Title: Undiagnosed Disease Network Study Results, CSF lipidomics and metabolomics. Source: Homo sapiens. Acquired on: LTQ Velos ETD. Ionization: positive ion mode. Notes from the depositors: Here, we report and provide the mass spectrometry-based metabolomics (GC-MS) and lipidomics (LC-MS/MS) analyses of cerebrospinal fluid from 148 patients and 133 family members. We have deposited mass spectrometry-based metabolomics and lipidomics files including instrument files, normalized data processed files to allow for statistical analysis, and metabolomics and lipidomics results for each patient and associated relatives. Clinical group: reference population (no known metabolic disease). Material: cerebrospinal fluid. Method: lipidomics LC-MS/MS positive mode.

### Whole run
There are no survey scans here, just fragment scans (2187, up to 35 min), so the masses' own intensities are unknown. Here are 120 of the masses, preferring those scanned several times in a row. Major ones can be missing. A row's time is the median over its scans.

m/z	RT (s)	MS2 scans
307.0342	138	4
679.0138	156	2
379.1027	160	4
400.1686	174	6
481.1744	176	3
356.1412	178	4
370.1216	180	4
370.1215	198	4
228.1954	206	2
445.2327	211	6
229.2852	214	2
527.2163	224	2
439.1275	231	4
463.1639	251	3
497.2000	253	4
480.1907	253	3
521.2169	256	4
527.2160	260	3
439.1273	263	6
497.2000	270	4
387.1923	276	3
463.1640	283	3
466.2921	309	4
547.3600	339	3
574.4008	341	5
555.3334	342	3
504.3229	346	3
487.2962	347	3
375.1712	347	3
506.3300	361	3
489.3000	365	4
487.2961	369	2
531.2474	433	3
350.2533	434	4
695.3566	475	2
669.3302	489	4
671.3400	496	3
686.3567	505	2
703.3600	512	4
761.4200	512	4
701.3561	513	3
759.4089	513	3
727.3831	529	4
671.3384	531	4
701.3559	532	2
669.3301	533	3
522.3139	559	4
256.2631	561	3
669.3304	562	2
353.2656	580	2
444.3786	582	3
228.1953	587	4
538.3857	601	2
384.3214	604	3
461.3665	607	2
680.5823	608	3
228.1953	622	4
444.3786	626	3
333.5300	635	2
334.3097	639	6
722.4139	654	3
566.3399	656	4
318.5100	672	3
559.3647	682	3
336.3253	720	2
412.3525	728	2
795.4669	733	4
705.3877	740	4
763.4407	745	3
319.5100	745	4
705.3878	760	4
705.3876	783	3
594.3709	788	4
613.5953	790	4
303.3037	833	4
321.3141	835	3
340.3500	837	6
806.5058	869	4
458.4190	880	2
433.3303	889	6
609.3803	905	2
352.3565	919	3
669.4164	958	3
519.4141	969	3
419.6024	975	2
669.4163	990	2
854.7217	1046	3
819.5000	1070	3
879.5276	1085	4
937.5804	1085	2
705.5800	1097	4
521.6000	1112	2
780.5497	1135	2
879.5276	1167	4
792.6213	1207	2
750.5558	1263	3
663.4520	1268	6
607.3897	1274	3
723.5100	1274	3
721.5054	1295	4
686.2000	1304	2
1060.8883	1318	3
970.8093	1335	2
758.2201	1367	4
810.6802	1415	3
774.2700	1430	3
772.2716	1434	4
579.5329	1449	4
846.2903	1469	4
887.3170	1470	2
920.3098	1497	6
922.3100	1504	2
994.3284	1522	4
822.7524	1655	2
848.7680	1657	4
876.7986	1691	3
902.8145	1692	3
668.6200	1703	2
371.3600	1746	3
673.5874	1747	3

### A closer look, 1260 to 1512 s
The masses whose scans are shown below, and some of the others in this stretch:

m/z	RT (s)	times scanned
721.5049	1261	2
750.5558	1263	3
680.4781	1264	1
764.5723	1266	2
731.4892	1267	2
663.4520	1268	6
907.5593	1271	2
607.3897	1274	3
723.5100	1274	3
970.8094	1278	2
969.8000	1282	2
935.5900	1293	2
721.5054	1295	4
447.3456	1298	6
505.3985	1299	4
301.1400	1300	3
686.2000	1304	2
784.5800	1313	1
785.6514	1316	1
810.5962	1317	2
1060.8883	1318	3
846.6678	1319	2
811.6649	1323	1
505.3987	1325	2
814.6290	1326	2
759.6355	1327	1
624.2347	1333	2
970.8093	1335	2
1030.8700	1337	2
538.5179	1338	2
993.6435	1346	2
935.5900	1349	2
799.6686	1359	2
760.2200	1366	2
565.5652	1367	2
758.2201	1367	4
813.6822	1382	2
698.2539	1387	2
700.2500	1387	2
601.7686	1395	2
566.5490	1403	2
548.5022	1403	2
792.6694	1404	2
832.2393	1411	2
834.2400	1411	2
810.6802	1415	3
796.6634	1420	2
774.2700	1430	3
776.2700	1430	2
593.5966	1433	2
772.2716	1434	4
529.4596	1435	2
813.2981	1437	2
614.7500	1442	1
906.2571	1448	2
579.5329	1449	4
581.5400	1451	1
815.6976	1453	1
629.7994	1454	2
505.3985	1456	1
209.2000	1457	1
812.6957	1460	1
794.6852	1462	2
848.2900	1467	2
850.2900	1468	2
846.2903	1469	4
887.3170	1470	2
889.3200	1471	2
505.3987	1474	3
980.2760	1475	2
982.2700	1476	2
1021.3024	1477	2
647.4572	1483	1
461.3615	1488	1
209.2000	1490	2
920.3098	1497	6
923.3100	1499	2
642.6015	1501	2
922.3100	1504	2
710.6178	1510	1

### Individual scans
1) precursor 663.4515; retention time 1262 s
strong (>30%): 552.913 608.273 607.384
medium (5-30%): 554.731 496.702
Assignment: Ion formula C42H64O4P+; adduct and structure open. A better scan would help confirm this. Some main peaks are unassigned, so the spectrum may be mixed.

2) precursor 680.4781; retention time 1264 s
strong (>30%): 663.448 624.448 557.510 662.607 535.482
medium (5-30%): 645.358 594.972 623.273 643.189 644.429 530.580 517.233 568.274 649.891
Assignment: Tentative composition C42H67NO4P+. This ion alone may not settle the call.

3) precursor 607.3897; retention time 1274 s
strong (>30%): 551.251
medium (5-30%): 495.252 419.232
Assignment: Tentative composition C38H56O4P+. A better scan would help confirm this. Some main peaks are unassigned, so the spectrum may be mixed.

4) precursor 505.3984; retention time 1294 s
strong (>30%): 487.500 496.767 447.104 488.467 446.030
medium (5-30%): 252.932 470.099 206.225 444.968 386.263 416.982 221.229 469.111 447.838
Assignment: Tentative composition C30H53N2O4+. A better scan would help confirm this. Some main peaks are unassigned, so the spectrum may be mixed.

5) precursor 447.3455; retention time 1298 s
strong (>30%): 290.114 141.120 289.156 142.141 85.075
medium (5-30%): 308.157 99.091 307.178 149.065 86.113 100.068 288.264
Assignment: Tentative composition C28H47O4+. A better scan would help confirm this. Some main peaks are unassigned, so the spectrum may be mixed.

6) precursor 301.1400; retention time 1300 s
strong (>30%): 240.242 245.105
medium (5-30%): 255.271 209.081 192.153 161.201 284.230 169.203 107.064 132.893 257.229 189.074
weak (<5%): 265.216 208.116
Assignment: Tentative composition C16H22NaO4+. A better scan would help confirm this.

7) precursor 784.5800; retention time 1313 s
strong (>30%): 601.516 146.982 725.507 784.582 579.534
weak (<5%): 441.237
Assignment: Tentative composition C42H84NNaO8P+.
Peak formulas, by exact mass: 784.582 C42H84NNaO8P+ (precursor) | 725.507 C39H75NaO8P+ | 601.516 C37H70NaO4+ | 579.534 C37H71O4+ | 441.237 C21H39NaO6P+ | 146.982 C2H5NaO4P+

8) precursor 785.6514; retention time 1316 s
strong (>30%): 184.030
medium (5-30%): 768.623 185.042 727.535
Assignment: Tentative composition C45H90N2O6P+. A better scan would help confirm this.

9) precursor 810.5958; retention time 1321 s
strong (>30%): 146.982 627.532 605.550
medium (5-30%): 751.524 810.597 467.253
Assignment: Ion formula C44H86NNaO8P+; adduct and structure open. A better scan would help confirm this.
Peak formulas, by exact mass: 810.597 C44H86NNaO8P+ (precursor) | 751.524 C41H77NaO8P+ | 627.532 C39H72NaO4+ | 605.550 C39H73O4+ | 467.253 C23H41NaO6P+ | 146.982 C2H5NaO4P+

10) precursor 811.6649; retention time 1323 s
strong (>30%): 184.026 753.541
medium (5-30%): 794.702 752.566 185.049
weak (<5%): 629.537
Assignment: Tentative composition C47H92N2O6P+. A better scan would help confirm this.

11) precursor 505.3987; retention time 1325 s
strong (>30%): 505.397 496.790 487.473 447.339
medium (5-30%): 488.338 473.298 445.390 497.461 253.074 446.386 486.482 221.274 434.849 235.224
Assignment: Tentative composition C30H53N2O4+. A better scan would help confirm this. Some main peaks are unassigned, so the spectrum may be mixed.

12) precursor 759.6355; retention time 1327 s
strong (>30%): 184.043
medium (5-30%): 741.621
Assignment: Probably PE-Cer 41:1;O2, C43H87N2O6P, as [M+H]+.

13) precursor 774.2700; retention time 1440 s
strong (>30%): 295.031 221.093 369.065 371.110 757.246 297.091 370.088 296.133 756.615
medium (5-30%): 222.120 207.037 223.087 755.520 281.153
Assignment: Reads as siloxane background ion. A better scan would help confirm this.

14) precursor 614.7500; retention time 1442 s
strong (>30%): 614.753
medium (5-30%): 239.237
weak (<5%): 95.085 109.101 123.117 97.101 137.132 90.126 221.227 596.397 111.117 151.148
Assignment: Fragments with one fitting formula: 151.148 C11H19+, 137.132 C10H17+, 123.117 C9H15+, 111.117 C8H15+, 109.101 C8H13+, 97.101 C7H13+, 95.085 C7H11+. Formula: undetermined. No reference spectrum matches.

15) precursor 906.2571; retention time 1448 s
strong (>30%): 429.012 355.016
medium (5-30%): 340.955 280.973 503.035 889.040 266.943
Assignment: Reads as siloxane background ion. A better scan would help confirm this.

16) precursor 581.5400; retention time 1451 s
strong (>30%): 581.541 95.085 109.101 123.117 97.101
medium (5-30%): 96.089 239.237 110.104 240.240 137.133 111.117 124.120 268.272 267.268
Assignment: Fragments with one fitting formula: 137.133 C10H17+, 123.117 C9H15+, 111.117 C8H15+, 109.101 C8H13+, 97.101 C7H13+, 95.085 C7H11+. Candidate ion formulas, none certain: C39H69N2O+, score 0.18. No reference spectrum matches.

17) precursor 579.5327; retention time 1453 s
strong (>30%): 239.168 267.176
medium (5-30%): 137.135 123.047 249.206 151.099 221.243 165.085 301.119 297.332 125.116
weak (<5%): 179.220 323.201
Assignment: Ion formula C37H71O4+; adduct and structure open. A better scan would help confirm this.

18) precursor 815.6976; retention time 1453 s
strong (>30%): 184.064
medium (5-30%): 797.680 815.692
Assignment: Probably PE-Cer 45:1;O2, C47H95N2O6P, as [M+H]+.

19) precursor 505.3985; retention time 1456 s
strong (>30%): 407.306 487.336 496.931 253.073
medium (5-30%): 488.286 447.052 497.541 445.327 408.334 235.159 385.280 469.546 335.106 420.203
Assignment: Tentative composition C30H53N2O4+. A better scan would help confirm this.

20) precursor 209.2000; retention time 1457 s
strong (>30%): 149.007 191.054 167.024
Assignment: Tentative composition C13H25N2+. A better scan would help confirm this. Some main peaks are unassigned, so the spectrum may be mixed.

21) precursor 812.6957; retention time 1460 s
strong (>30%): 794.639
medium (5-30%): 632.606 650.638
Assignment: Tentative composition C48H94NO8+. A better scan would help confirm this. Some main peaks are unassigned, so the spectrum may be mixed.

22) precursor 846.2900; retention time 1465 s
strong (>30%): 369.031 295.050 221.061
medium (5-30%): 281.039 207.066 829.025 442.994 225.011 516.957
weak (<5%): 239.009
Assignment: Reads as siloxane background ion. A better scan would help confirm this.

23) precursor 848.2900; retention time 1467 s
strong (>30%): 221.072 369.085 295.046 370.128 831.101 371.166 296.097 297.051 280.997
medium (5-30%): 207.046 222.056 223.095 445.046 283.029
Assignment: Reads as siloxane background ion. A better scan would help confirm this.

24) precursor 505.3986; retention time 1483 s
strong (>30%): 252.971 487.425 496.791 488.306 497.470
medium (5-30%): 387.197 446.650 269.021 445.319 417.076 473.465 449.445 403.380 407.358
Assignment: Tentative composition C30H53N2O4+. A better scan would help confirm this. Some main peaks are unassigned, so the spectrum may be mixed.

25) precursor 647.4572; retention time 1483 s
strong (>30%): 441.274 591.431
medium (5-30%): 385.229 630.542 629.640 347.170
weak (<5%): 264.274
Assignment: Ion formula C42H64O3P+; adduct and structure open. A better scan would help confirm this.

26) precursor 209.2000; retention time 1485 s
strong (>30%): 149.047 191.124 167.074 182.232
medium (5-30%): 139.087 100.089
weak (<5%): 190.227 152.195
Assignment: Reads as siloxane background ion.

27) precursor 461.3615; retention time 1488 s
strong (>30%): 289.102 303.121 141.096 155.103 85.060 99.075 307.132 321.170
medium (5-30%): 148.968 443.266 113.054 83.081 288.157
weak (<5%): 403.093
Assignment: Tentative composition C29H49O4+. A better scan would help confirm this. Some main peaks are unassigned, so the spectrum may be mixed.

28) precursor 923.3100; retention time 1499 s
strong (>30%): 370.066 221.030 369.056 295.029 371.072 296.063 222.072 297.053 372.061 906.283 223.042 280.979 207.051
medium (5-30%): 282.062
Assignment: Reads as siloxane background ion. A better scan would help confirm this.

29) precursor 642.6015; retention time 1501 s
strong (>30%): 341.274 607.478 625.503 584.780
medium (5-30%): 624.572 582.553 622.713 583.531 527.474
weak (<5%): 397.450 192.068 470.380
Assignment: Tentative composition C39H80NO5+.

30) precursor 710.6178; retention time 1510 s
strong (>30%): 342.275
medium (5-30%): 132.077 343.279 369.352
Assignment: Candidate ion formulas, none certain: C45H80N3O3+, score 0.44. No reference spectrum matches.

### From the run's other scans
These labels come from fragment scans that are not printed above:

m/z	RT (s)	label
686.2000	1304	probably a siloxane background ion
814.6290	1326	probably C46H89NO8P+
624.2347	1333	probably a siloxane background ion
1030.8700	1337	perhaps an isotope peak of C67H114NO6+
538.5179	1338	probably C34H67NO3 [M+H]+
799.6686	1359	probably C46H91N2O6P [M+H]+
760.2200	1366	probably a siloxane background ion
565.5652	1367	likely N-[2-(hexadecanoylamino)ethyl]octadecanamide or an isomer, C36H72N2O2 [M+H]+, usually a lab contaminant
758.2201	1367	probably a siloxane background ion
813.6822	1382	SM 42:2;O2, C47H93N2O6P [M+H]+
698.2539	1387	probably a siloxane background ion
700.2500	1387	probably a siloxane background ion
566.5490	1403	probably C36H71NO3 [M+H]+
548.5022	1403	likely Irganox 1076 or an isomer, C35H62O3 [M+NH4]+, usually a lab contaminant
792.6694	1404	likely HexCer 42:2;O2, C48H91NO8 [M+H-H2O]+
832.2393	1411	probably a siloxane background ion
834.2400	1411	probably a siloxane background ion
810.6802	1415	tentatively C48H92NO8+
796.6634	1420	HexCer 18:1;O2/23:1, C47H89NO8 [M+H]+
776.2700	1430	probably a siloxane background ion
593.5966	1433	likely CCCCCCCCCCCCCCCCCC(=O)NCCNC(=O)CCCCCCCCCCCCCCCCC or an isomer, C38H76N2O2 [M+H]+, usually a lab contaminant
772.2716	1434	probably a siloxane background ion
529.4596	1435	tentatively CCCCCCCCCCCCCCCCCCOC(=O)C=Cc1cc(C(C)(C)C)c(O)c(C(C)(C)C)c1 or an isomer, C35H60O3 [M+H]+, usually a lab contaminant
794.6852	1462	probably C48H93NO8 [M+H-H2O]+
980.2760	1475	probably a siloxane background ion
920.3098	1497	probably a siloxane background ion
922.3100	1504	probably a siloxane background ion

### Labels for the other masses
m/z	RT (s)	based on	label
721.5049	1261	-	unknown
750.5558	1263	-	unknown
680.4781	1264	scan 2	tentatively C42H67NO4P+
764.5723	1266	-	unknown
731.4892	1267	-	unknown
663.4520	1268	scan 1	probably C42H64O4P+ (the spectrum may be mixed)
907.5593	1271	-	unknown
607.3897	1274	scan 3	tentatively C38H56O4P+ (the spectrum may be mixed)
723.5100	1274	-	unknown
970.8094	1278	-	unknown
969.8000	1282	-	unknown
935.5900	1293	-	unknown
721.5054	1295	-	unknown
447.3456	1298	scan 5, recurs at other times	tentatively C28H47O4+ (the spectrum may be mixed) (perhaps background, or a peak's tail)
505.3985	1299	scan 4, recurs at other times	tentatively C30H53N2O4+ (the spectrum may be mixed) (perhaps background, or a peak's tail)
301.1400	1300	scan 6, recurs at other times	tentatively C16H22NaO4+ (perhaps background, or a peak's tail)
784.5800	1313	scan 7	tentatively C42H84NNaO8P+
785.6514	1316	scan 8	tentatively C45H90N2O6P+
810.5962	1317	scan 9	probably C44H86NNaO8P+
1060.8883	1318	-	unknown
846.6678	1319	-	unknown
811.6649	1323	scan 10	tentatively C47H92N2O6P+
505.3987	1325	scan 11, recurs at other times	tentatively C30H53N2O4+ (the spectrum may be mixed) (perhaps background, or a peak's tail)
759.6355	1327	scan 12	likely PE-Cer 41:1;O2, C43H87N2O6P [M+H]+
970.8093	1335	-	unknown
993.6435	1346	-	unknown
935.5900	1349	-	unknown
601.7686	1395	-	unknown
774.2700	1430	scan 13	probably a siloxane background ion
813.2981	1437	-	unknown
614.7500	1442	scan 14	unknown
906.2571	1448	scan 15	probably a siloxane background ion
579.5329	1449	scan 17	probably C37H71O4+
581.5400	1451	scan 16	unknown
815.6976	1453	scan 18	likely PE-Cer 45:1;O2, C47H95N2O6P [M+H]+
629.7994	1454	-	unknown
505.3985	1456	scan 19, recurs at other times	tentatively C30H53N2O4+ (perhaps background, or a peak's tail)
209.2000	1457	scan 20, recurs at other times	tentatively C13H25N2+ (the spectrum may be mixed) (perhaps background, or a peak's tail)
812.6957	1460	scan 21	tentatively C48H94NO8+ (the spectrum may be mixed)
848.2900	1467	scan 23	probably a siloxane background ion
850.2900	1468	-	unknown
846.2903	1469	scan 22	probably a siloxane background ion
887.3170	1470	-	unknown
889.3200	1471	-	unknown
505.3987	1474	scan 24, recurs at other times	tentatively C30H53N2O4+ (the spectrum may be mixed) (perhaps background, or a peak's tail)
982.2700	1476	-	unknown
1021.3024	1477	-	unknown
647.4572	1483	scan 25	probably C42H64O3P+
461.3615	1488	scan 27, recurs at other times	tentatively C29H49O4+ (the spectrum may be mixed) (perhaps background, or a peak's tail)
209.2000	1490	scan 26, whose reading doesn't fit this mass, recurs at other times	unknown (perhaps background, or a peak's tail)
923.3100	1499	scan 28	probably a siloxane background ion
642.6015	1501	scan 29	tentatively C39H80NO5+
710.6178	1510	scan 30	unknown